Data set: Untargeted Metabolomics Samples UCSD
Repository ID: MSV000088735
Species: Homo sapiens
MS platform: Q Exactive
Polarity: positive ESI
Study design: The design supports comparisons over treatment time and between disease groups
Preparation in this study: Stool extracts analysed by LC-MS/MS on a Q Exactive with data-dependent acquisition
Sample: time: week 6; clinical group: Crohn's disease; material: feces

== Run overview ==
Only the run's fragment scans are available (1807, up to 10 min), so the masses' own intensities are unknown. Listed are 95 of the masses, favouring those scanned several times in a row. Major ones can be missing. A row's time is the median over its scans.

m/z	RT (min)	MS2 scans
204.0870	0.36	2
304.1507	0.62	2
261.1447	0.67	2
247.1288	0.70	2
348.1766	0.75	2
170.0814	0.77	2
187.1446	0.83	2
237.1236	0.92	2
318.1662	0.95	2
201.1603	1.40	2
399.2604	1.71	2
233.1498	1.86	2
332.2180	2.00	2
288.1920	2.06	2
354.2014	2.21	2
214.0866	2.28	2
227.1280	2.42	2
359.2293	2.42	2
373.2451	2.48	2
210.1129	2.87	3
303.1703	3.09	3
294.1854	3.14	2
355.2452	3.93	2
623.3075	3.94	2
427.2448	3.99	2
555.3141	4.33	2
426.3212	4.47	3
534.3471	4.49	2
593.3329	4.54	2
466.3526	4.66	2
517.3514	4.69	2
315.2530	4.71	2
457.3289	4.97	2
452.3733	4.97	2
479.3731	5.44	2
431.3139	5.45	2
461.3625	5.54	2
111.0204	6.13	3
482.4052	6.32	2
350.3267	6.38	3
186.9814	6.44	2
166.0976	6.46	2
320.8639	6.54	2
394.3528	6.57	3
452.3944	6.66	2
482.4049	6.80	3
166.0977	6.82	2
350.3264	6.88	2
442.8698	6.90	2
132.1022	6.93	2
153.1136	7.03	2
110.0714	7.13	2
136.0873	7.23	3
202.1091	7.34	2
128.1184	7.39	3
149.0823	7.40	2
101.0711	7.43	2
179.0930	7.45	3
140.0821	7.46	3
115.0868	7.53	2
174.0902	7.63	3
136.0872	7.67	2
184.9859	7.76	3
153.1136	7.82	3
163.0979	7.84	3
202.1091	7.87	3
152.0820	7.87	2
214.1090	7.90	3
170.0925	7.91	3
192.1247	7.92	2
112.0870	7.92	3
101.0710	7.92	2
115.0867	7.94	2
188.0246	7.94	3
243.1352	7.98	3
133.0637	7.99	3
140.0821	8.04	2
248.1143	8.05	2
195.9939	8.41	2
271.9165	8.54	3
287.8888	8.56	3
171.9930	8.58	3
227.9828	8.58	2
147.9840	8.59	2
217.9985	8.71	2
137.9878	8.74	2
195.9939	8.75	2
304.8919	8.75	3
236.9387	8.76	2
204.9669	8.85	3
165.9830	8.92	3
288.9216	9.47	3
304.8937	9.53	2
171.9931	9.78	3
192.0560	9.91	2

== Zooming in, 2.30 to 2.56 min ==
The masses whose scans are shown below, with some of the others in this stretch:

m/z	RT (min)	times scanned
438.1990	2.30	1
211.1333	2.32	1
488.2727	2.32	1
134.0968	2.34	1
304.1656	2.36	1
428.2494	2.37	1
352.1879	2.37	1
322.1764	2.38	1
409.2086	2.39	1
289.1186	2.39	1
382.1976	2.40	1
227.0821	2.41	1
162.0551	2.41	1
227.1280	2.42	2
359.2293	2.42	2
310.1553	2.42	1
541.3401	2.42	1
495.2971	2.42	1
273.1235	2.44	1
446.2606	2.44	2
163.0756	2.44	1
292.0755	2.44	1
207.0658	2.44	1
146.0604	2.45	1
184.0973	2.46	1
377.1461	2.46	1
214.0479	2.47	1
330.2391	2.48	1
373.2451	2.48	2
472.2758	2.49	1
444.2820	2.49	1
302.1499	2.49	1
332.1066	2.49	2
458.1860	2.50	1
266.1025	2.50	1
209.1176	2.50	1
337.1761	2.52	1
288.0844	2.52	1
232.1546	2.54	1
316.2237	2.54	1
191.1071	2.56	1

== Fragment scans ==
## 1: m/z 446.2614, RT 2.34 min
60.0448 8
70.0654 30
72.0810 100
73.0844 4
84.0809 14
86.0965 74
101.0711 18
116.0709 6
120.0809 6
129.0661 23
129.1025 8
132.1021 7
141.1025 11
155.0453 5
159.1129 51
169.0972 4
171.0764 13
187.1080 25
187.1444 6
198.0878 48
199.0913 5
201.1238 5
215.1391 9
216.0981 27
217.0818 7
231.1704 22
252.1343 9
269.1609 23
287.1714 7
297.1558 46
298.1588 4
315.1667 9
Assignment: Best ion formula, uncertain: C19H36N5O7+. (p = 0.84).
Peak assignments: 315.1667 C13H23N4O5+ (loss of C6H13NO2); 297.1558 C13H21N4O4+ (loss of C6H15NO3); 287.1714 C12H23N4O4+ (loss of C7H13NO3); 269.1609 C12H21N4O3+ (loss of C7H15NO4); 252.1343 C12H18N3O3+ (loss of C7H18N2O4); 231.1704 C11H23N2O3+; 217.0818 C8H13N2O5+; 216.0981 C8H14N3O4+; 215.1391 C10H19N2O3+; 201.1238 C9H17N2O3+; 198.0878 C8H12N3O3+; 187.1444 C9H19N2O2+; 187.1080 C8H15N2O3+; 171.0764 C7H11N2O3+; 169.0972 C8H13N2O2+; 159.1129 C7H15N2O2+; 155.0453 C6H7N2O3+; 141.1025 C7H13N2O+; 132.1021 C6H14NO2+; 129.1025 C6H13N2O+; 129.0661 C5H9N2O2+; 120.0809 C8H10N+; 116.0709 C5H10NO2+; 101.0711 C4H9N2O+; 86.0965 C5H12N+; 84.0809 C5H10N+; 72.0810 C4H10N+; 70.0654 C4H8N+; 60.0448 C2H6NO+

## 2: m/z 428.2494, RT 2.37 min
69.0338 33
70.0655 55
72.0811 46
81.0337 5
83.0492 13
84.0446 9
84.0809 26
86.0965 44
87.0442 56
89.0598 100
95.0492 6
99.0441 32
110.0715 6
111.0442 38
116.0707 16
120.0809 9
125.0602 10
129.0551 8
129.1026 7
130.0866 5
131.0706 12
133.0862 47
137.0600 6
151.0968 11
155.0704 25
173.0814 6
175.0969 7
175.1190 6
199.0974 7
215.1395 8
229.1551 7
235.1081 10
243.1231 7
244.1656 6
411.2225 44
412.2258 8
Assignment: Ion formula C18H38NO10+; adduct and structure open. (p = 0.94).
Peak assignments: 411.2225 C18H35O10+ (loss of NH3); 199.0974 C10H15O4+; 175.0969 C8H15O4+; 173.0814 C8H13O4+; 155.0704 C8H11O3+; 151.0968 C6H15O4+; 137.0600 C8H9O2+; 133.0862 C6H13O3+; 131.0706 C6H11O3+; 129.0551 C6H9O3+; 125.0602 C7H9O2+; 111.0442 C6H7O2+; 99.0441 C5H7O2+; 95.0492 C6H7O+; 89.0598 C4H9O2+; 87.0442 C4H7O2+; 83.0492 C5H7O+; 81.0337 C5H5O+; 69.0338 C4H5O+

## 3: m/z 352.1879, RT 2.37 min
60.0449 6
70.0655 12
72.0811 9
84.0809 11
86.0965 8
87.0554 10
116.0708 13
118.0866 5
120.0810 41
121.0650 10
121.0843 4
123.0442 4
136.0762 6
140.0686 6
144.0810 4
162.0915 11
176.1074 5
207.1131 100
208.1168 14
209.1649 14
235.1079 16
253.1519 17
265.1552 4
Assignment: [M+H]+ of C17H25N3O5; probably Ser-Phe-Val, CC(C)C(NC(=O)C(Cc1ccccc1)NC(=O)C(N)CO)C(=O)O or a near isomer. (p = 0.71). Likely class: Carboxylic acids and derivatives.
Peak assignments: 265.1552 C14H21N2O3+ (loss of C3H5NO2); 235.1079 C12H15N2O3+ (loss of C5H11NO2); 209.1649 C12H21N2O+ (loss of C5H5NO4); 207.1131 C11H15N2O2+ (loss of C6H11NO3); 176.1074 C11H14NO+ (loss of C6H12N2O4); 162.0915 C10H12NO+ (loss of C7H14N2O4); 144.0810 C10H10N+; 136.0762 C8H10NO+; 123.0442 C7H7O2+; 121.0650 C8H9O+; 120.0810 C8H10N+; 118.0866 C5H12NO2+; 116.0708 C5H10NO2+; 87.0554 C3H7N2O+; 86.0965 C5H12N+; 84.0809 C5H10N+; 72.0811 C4H10N+; 70.0655 C4H8N+; 60.0449 C2H6NO+

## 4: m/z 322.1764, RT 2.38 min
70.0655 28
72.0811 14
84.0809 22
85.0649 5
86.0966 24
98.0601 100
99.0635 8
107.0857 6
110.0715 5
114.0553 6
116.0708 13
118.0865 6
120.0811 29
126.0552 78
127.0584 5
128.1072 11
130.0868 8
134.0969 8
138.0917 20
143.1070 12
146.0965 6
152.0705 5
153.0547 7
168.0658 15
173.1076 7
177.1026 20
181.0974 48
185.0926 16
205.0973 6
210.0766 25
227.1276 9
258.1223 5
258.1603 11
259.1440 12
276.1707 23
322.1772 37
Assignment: Ion formula C16H24N3O4+; adduct and structure open. (p = 0.99).
Peak assignments: 322.1772 C16H24N3O4+ precursor; 276.1707 C15H22N3O2+ (loss of CH2O2); 259.1440 C15H19N2O2+ (loss of CH5NO2); 258.1603 C15H20N3O+ (loss of CH2O2 + H2O); 227.1276 C12H19O4+ (loss of C4H5N3); 210.0766 C10H12NO4+ (loss of C6H12N2); 205.0973 C11H13N2O2+ (loss of C5H11NO2); 185.0926 C8H13N2O3+ (loss of C8H11NO); 181.0974 C9H13N2O2+ (loss of C7H11NO2); 177.1026 C10H13N2O+ (loss of C6H11NO3); 173.1076 C11H13N2+ (loss of C5H11NO4); 168.0658 C8H10NO3+ (loss of C8H14N2O); 153.0547 C8H9O3+ (loss of C8H15N3O); 152.0705 C8H10NO2+ (loss of C8H14N2O2); 146.0965 C10H12N+ (loss of C6H12N2O4); 143.1070 C8H15O2+ (loss of C8H9N3O2); 138.0917 C8H12NO+ (loss of C8H12N2O3); 134.0969 C9H12N+ (loss of C7H12N2O4); 130.0868 C6H12NO2+ (loss of C10H12N2O2); 128.1072 C7H14NO+ (loss of C9H10N2O3); 126.0552 C6H8NO2+ (loss of C10H16N2O2); 120.0811 C8H10N+; 118.0865 C5H12NO2+; 116.0708 C5H10NO2+; 114.0553 C5H8NO2+; 110.0715 C5H8N3+; 107.0857 C8H11+; 98.0601 C5H8NO+; 86.0966 C5H12N+; 85.0649 C5H9O+; 84.0809 C5H10N+; 72.0811 C4H10N+; 70.0655 C4H8N+

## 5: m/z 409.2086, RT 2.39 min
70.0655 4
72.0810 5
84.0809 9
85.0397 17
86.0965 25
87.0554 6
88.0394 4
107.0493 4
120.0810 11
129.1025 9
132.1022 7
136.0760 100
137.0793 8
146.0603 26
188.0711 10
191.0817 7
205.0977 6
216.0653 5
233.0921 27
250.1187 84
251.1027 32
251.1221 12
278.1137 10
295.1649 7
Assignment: Ion C19H29N4O6+, likely [M+H]+ of C19H28N4O6; structure open. (p = 0.99). Likely class: Polypeptides.
Structure candidates for C19H28N4O6 [M+H]+, most likely first: Asn-Tyr-Ile, CCC(C)C(NC(=O)C(Cc1ccc(O)cc1)NC(=O)C(N)CC(N)=O)C(=O)O, p=0.10; Asn-Tyr-Leu, CC(C)CC(NC(=O)C(Cc1ccc(O)cc1)NC(=O)C(N)CC(N)=O)C(=O)O, p=0.07; something else, p=0.83
Peak assignments: 295.1649 C15H23N2O4+ (loss of C4H6N2O2); 278.1137 C13H16N3O4+ (loss of C6H13NO2); 251.1027 C12H15N2O4+ (loss of C7H14N2O2); 250.1187 C12H16N3O3+ (loss of C7H13NO3); 233.0921 C12H13N2O3+ (loss of C7H16N2O3); 216.0653 C12H10NO3+ (loss of C7H19N3O3); 205.0977 C11H13N2O2+; 191.0817 C10H11N2O2+; 188.0711 C11H10NO2+; 146.0603 C9H8NO+; 136.0760 C8H10NO+; 132.1022 C6H14NO2+; 129.1025 C6H13N2O+; 120.0810 C8H10N+; 107.0493 C7H7O+; 88.0394 C3H6NO2+; 87.0554 C3H7N2O+; 86.0965 C5H12N+; 85.0397 C3H5N2O+; 84.0809 C5H10N+; 72.0810 C4H10N+; 70.0655 C4H8N+

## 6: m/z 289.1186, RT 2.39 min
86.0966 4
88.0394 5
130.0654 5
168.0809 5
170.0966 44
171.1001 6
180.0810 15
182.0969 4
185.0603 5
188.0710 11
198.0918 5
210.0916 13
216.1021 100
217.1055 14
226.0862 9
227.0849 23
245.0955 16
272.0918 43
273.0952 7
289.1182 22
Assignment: Ion C15H17N2O4+, likely [M+H]+ of C15H16N2O4; structure open. (p = 0.97). Likely class: Harmala alkaloids.
Structure candidates for C15H16N2O4 [M+H]+, most likely first: O=C(O)CCC1NC(C(=O)O)Cc2c1[nH]c1ccccc21, p=0.50; O=C(O)CCC1(C(=O)O)NCCc2c1[nH]c1ccccc21, p=0.05; something else, p=0.45
Peak assignments: 289.1182 C15H17N2O4+ precursor; 272.0918 C15H14NO4+ (loss of NH3); 226.0862 C14H12NO2+ (loss of CH5NO2); 216.1021 C13H14NO2+ (loss of C2H3NO2); 210.0916 C14H12NO+ (loss of CH5NO3); 198.0918 C13H12NO+ (loss of C2H5NO3); 188.0710 C11H10NO2+ (loss of C4H7NO2); 185.0603 C12H9O2+ (loss of C3H8N2O2); 182.0969 C13H12N+ (loss of C2H5NO4); 180.0810 C13H10N+ (loss of C2H7NO4); 170.0966 C12H12N+ (loss of C3H5NO4); 168.0809 C12H10N+ (loss of C3H7NO4); 130.0654 C9H8N+ (loss of C6H9NO4); 88.0394 C3H6NO2+; 86.0966 C5H12N+

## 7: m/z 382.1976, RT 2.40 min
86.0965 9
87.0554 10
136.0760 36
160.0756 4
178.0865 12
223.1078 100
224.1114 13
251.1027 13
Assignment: [M+H]+ of C18H27N3O6; a weak lead is Ser-Tyr-Ile, CCC(C)C(NC(=O)C(Cc1ccc(O)cc1)NC(=O)C(N)CO)C(=O)O or something close to it. (p = 0.52). Likely class: Polypeptides.
Structure candidates for C18H27N3O6 [M+H]+, most likely first: Ser-Tyr-Ile, CCC(C)C(NC(=O)C(Cc1ccc(O)cc1)NC(=O)C(N)CO)C(=O)O, p=0.18; Ser-Tyr-Leu, CC(C)CC(NC(=O)C(Cc1ccc(O)cc1)NC(=O)C(N)CO)C(=O)O, p=0.13; something else, p=0.69
Peak assignments: 251.1027 C12H15N2O4+ (loss of C6H13NO2); 223.1078 C11H15N2O3+ (loss of C7H13NO3); 178.0865 C10H12NO2+; 160.0756 C10H10NO+; 136.0760 C8H10NO+; 87.0554 C3H7N2O+; 86.0965 C5H12N+

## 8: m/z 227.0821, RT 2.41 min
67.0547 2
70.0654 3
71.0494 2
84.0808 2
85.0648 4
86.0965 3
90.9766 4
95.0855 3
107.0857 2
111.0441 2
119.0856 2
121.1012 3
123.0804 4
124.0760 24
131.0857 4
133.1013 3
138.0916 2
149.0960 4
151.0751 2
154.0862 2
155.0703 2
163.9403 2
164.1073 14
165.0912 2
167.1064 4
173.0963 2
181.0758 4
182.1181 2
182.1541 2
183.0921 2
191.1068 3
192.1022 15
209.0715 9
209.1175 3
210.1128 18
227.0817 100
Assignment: Precursor loses H2O to 209.0715, HCl to 191.1068, CH2O2 to 181.0758. Small ions: 164.1073 C10H14NO+, 149.0960 C10H13O+, 133.1013 C10H13+, 131.0857 C10H11+, 123.0804 C8H11O+, 121.1012 C9H13+, 119.0856 C9H11+, 111.0441 C6H7O2+, 107.0857 C8H11+, 95.0855 C7H11+, 85.0648 C5H9O+, 71.0494 C4H7O+, 70.0654 C4H8N+, 67.0547 C5H7+. Formula: undetermined. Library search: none.

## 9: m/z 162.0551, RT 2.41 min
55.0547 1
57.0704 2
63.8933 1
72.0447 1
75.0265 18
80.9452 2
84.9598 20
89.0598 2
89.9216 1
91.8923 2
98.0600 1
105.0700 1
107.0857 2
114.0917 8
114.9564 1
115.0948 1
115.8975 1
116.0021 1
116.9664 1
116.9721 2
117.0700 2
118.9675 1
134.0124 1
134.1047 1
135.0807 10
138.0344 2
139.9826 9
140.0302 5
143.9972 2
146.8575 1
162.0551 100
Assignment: Best ion formula, uncertain: C9H8NO2+. A better scan would help confirm this.

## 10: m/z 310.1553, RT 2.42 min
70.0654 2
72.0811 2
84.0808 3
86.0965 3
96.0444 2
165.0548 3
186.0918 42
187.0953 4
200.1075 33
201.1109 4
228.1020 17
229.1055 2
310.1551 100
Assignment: Ion C18H20N3O2+, likely [M+H]+ of C18H19N3O2; structure open. (p = 0.90). Likely class: Indoles and derivatives.
Structure candidates for C18H19N3O2 [M+H]+, most likely first: Cc1nccn1CC1CCc2c(c3cccc(O)c3n2C)C1=O, p=0.27; Cc1nccn1CC1CCc2c(c3ccc(O)cc3n2C)C1=O, p=0.13; Cc1nccn1CC1CCc2c(c3cc(O)ccc3n2C)C1=O, p=0.10; something else, p=0.50
Peak assignments: 310.1551 C18H20N3O2+ precursor; 228.1020 C14H14NO2+ (loss of C4H6N2); 200.1075 C13H14NO+ (loss of C5H6N2O); 186.0918 C12H12NO+ (loss of C6H8N2O); 96.0444 C5H6NO+; 86.0965 C5H12N+; 84.0808 C5H10N+; 72.0811 C4H10N+; 70.0654 C4H8N+

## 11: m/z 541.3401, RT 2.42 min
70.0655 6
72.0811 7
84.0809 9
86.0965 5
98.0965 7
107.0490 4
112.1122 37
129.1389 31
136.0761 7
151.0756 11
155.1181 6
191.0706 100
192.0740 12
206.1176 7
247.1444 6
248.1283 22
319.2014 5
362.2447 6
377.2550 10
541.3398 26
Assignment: Ion C30H45N4O5+, likely [M+H]+ of C30H44N4O5; structure open. (p = 0.90).
Peak assignments: 541.3398 C30H45N4O5+ precursor; 377.2550 C20H33N4O3+ (loss of C10H12O2); 362.2447 C20H32N3O3+ (loss of C10H13NO2); 319.2014 C18H27N2O3+; 248.1283 C14H18NO3+; 247.1444 C14H19N2O2+; 206.1176 C12H16NO2+; 191.0706 C11H11O3+; 155.1181 C8H15N2O+; 151.0756 C9H11O2+; 136.0761 C8H10NO+; 129.1389 C7H17N2+; 112.1122 C7H14N+; 107.0490 C7H7O+; 98.0965 C6H12N+; 86.0965 C5H12N+; 84.0809 C5H10N+; 72.0811 C4H10N+; 70.0655 C4H8N+

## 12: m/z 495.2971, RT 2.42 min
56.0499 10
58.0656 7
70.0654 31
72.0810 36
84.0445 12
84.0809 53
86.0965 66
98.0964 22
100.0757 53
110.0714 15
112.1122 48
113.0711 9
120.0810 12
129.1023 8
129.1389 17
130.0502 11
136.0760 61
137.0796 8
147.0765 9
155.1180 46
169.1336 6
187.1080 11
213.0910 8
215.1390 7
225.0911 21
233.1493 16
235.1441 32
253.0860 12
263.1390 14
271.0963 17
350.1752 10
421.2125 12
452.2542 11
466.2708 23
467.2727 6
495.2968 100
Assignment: Ion C28H39N4O4+, likely [M+H]+ of C28H38N4O4; structure open. (p = 0.78).
Structure candidates for C28H38N4O4 [M+H]+, most likely first: O=C1CC2NCCCNCCCCN(CCCN1)C(=O)CCc1ccc(O)c(c1)Oc1ccc2cc1 (in silico), p=0.17; something else, p=0.83
Peak assignments: 495.2968 C28H39N4O4+ precursor; 466.2708 C27H36N3O4+ (loss of CH3N); 452.2542 C26H34N3O4+ (loss of C2H5N); 421.2125 C25H29N2O4+ (loss of C3H10N2); 350.1752 C22H24NO3+ (loss of C6H15N3O); 271.0963 C16H15O4+; 263.1390 C14H19N2O3+; 253.0860 C16H13O3+; 235.1441 C13H19N2O2+; 233.1493 C10H21N2O4+; 225.0911 C15H13O2+; 215.1390 C10H19N2O3+; 213.0910 C14H13O2+; 187.1080 C8H15N2O3+; 169.1336 C9H17N2O+; 155.1180 C8H15N2O+; 147.0765 C5H11N2O3+; 136.0760 C8H10NO+; 130.0502 C5H8NO3+; 129.1389 C7H17N2+; 129.1023 C6H13N2O+; 120.0810 C8H10N+; 113.0711 C5H9N2O+; 112.1122 C7H14N+; 110.0714 C5H8N3+; 100.0757 C5H10NO+; 98.0964 C6H12N+; 86.0965 C5H12N+; 84.0809 C5H10N+; 84.0445 C4H6NO+; 72.0810 C4H10N+; 70.0654 C4H8N+; 58.0656 C3H8N+; 56.0499 C3H6N+

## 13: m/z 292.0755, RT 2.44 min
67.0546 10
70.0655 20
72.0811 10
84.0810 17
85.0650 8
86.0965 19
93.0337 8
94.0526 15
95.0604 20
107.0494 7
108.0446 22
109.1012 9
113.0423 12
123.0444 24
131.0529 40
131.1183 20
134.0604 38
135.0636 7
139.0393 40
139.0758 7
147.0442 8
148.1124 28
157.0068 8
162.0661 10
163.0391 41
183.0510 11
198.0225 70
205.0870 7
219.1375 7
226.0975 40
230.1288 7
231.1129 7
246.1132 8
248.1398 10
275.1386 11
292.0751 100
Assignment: Likely CC(=O)Nc1ccc(S(=O)(=O)Nc2ccccn2)cc1 (C13H13N3O3S, [M+H]+). (p = 0.82). Likely class: Benzene and substituted derivatives.
Structure candidates for C13H13N3O3S [M+H]+, most likely first: CC(=O)Nc1ccc(S(=O)(=O)Nc2ccccn2)cc1, p=0.82; something else, p=0.18
Peak assignments: 292.0751 C13H14N3O3S+ precursor; 226.0975 C13H12N3O+ (loss of H2O2S); 205.0870 C12H13O3+ (loss of CHN3S); 198.0225 C8H8NO3S+ (*S(=O)(=O)c1ccc(NC(C)=O)cc1); 163.0391 C9H7O3+ (loss of C4H7N3S); 162.0661 C8H8N3O+ (loss of C5H6O2S); 157.0068 C5H5N2O2S+ (*S(=O)(=O)Nc1ccccn1); 148.1124 C10H14N+ (loss of C3N2O3S); 147.0442 C9H7O2+ (loss of C4H7N3OS); 139.0758 C8H11O2+ (loss of C5H3N3OS); 139.0393 C7H7O3+ (loss of C6H7N3S); 134.0604 C8H8NO+ (*c1ccc(NC(C)=O)cc1); 123.0444 C7H7O2+ (loss of C6H7N3OS); 113.0423 C6H9S+ (loss of C7H5N3O3); 108.0446 C6H6NO+ (loss of C7H8N2O2S); 107.0494 C7H7O+ (loss of C6H7N3O2S); 95.0604 C5H7N2+ (*Nc1ccccn1); 94.0526 C5H6N2+•; 93.0337 C6H5O+ (loss of C7H9N3O2S); 85.0650 C5H9O+; 84.0810 C5H10N+; 70.0655 C4H8N+; 67.0546 C5H7+

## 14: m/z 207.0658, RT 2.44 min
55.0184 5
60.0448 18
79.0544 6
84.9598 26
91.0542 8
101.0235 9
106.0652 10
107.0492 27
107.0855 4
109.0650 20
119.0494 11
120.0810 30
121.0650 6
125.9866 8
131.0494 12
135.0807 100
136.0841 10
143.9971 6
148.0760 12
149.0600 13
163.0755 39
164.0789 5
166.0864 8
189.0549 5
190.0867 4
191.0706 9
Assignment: Precursor loses CO2 to 163.0755. Small ions: 135.0807 C9H11O+, 121.0650 C8H9O+, 109.0650 C7H9O+, 107.0492 C7H7O+, 101.0235 C4H5O3+, 91.0542 C7H7+, 79.0544 C6H7+, 60.0448 C2H6NO+. Formula: undetermined. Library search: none.

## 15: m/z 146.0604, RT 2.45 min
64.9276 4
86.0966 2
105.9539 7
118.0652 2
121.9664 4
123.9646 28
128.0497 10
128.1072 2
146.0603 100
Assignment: Best ion formula, uncertain: C9H8NO+.

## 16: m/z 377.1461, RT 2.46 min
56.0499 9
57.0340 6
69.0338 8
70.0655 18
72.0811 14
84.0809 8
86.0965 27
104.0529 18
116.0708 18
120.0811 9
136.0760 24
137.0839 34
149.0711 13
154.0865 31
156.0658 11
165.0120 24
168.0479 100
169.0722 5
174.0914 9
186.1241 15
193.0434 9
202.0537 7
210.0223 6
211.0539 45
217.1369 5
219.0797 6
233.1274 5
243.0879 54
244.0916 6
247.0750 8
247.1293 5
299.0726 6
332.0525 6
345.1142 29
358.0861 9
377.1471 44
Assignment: Ion formula C17H21N4O6+; adduct and structure open. (p = 0.99). Likely class: Pteridines and derivatives.
Peak assignments: 377.1471 C17H21N4O6+ precursor; 243.0879 C12H11N4O2+ (loss of C5H10O4); 186.1241 C8H16N3O2+ (loss of C9H5NO4); 174.0914 C11H12NO+; 169.0722 C6H9N4O2+; 156.0658 C7H10NO3+; 154.0865 C8H12NO2+; 149.0711 C8H9N2O+; 137.0839 C8H11NO+•; 136.0760 C8H10NO+; 120.0811 C8H10N+; 116.0708 C5H10NO2+; 86.0965 C5H12N+; 84.0809 C5H10N+; 72.0811 C4H10N+; 70.0655 C4H8N+; 69.0338 C4H5O+; 57.0340 C3H5O+; 56.0499 C3H6N+

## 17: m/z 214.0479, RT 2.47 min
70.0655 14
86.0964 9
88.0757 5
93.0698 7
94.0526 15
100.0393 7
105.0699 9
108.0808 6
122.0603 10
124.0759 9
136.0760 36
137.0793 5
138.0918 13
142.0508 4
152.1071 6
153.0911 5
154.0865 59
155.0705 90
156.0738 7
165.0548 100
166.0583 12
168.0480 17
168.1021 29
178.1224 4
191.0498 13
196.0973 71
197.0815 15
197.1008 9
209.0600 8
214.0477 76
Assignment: Best ion formula, uncertain: C10H9NNaO3+. This ion alone may not settle the call. Some main peaks are unassigned, so the spectrum may be mixed.

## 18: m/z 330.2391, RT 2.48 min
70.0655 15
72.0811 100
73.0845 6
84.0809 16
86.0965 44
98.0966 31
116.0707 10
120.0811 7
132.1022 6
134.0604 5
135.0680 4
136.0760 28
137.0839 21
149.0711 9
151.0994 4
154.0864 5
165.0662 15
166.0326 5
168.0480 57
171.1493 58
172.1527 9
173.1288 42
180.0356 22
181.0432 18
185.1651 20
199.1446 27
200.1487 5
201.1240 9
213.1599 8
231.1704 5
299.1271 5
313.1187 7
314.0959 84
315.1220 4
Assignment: [M+H]+ of C16H31N3O4; a weak lead is Val-Val-Ile, CCC(C)C(NC(=O)C(NC(=O)C(N)C(C)C)C(C)C)C(=O)O or something close to it. A better scan would help confirm this. (p = 0.52).
Structure candidates for C16H31N3O4 [M+H]+, most likely first: Val-Val-Ile, CCC(C)C(NC(=O)C(NC(=O)C(N)C(C)C)C(C)C)C(=O)O, p=0.19; Val-Ile-Val, CCC(C)C(NC(=O)C(N)C(C)C)C(=O)NC(C(=O)O)C(C)C, p=0.11; something else, p=0.70
Peak assignments: 231.1704 C11H23N2O3+ (loss of C5H9NO); 213.1599 C11H21N2O2+ (loss of C5H11NO2); 201.1240 C9H17N2O3+ (loss of C7H15NO); 199.1446 C10H19N2O2+ (loss of C6H13NO2); 185.1651 C10H21N2O+ (loss of C6H11NO3); 173.1288 C8H17N2O2+ (loss of C8H15NO2); 171.1493 C9H19N2O+ (loss of C7H13NO3); 165.0662 C8H9N2O2+; 154.0864 C8H12NO2+ (loss of C8H20N2O2); 149.0711 C8H9N2O+; 137.0839 C8H11NO+•; 136.0760 C8H10NO+; 134.0604 C8H8NO+; 132.1022 C6H14NO2+ (loss of C10H18N2O2); 120.0811 C8H10N+; 116.0707 C5H10NO2+; 98.0966 C6H12N+; 86.0965 C5H12N+; 84.0809 C5H10N+; 72.0811 C4H10N+; 70.0655 C4H8N+

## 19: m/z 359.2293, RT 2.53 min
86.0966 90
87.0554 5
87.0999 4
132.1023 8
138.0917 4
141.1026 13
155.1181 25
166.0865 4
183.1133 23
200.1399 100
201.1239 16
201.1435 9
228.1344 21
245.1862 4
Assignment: [M+H]+ of C16H30N4O5; a weak lead is Asn-Leu-Ile, CCC(C)C(NC(=O)C(CC(C)C)NC(=O)C(N)CC(N)=O)C(=O)O or something close to it. (p = 0.52). Likely class: Polypeptides.
Peak assignments: 245.1862 C12H25N2O3+ (loss of C4H6N2O2); 228.1344 C10H18N3O3+ (loss of C6H13NO2); 201.1239 C9H17N2O3+ (loss of C7H14N2O2); 200.1399 C9H18N3O2+ (loss of C7H13NO3); 183.1133 C9H15N2O2+ (loss of C7H16N2O3); 166.0865 C9H12NO2+ (loss of C7H19N3O3); 155.1181 C8H15N2O+; 141.1026 C7H13N2O+; 138.0917 C8H12NO+; 132.1023 C6H14NO2+; 87.0554 C3H7N2O+; 86.0966 C5H12N+

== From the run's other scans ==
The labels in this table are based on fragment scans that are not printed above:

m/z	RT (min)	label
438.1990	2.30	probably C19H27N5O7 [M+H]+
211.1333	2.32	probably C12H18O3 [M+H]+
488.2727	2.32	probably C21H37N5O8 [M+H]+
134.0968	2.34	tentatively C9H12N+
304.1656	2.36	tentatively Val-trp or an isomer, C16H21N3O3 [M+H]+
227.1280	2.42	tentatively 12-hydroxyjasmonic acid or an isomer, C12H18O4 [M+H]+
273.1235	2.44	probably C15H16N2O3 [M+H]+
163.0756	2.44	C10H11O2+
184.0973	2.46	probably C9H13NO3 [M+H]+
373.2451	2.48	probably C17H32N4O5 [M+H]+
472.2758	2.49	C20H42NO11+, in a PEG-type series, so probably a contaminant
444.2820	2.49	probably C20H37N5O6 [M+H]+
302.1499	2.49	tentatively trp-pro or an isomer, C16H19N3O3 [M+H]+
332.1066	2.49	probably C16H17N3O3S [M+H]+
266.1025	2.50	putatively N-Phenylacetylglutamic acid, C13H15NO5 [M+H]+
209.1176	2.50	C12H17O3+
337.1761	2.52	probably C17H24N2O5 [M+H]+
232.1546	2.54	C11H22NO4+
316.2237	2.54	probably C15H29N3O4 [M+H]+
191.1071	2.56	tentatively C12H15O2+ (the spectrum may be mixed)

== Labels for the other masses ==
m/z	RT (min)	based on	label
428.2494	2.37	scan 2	C18H38NO10+, in a PEG-type series, so probably a contaminant
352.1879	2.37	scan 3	likely Ser-Phe-Val or an isomer, C17H25N3O5 [M+H]+
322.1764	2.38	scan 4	C16H24N3O4+
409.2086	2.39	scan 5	probably C19H28N4O6 [M+H]+
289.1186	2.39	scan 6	probably C15H16N2O4 [M+H]+
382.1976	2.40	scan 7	tentatively Ser-Tyr-Ile or an isomer, C18H27N3O6 [M+H]+
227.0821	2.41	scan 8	unknown
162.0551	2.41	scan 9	tentatively C9H8NO2+
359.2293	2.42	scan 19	tentatively Asn-Leu-Ile or an isomer, C16H30N4O5 [M+H]+
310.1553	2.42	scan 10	probably C18H19N3O2 [M+H]+
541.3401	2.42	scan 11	probably C30H44N4O5 [M+H]+
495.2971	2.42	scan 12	probably C28H38N4O4 [M+H]+
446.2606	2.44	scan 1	tentatively C19H36N5O7+
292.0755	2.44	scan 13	likely CC(=O)Nc1ccc(S(=O)(=O)Nc2ccccn2)cc1, C13H13N3O3S [M+H]+
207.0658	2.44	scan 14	unknown
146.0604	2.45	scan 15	tentatively C9H8NO+
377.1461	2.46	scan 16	C17H21N4O6+
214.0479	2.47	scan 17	tentatively C10H9NNaO3+ (the spectrum may be mixed)
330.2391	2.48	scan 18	tentatively Val-Val-Ile or an isomer, C16H31N3O4 [M+H]+
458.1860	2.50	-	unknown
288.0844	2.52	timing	probably [M+Na]+ of the molecule that gives 266.1025 (putatively N-Phenylacetylglutamic acid)

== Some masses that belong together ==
- At 2.50 min, 2 masses probably come from one molecule, putatively N-Phenylacetylglutamic acid (C13H15NO5): 266.1025 [M+H]+ and 288.0844 [M+Na]+.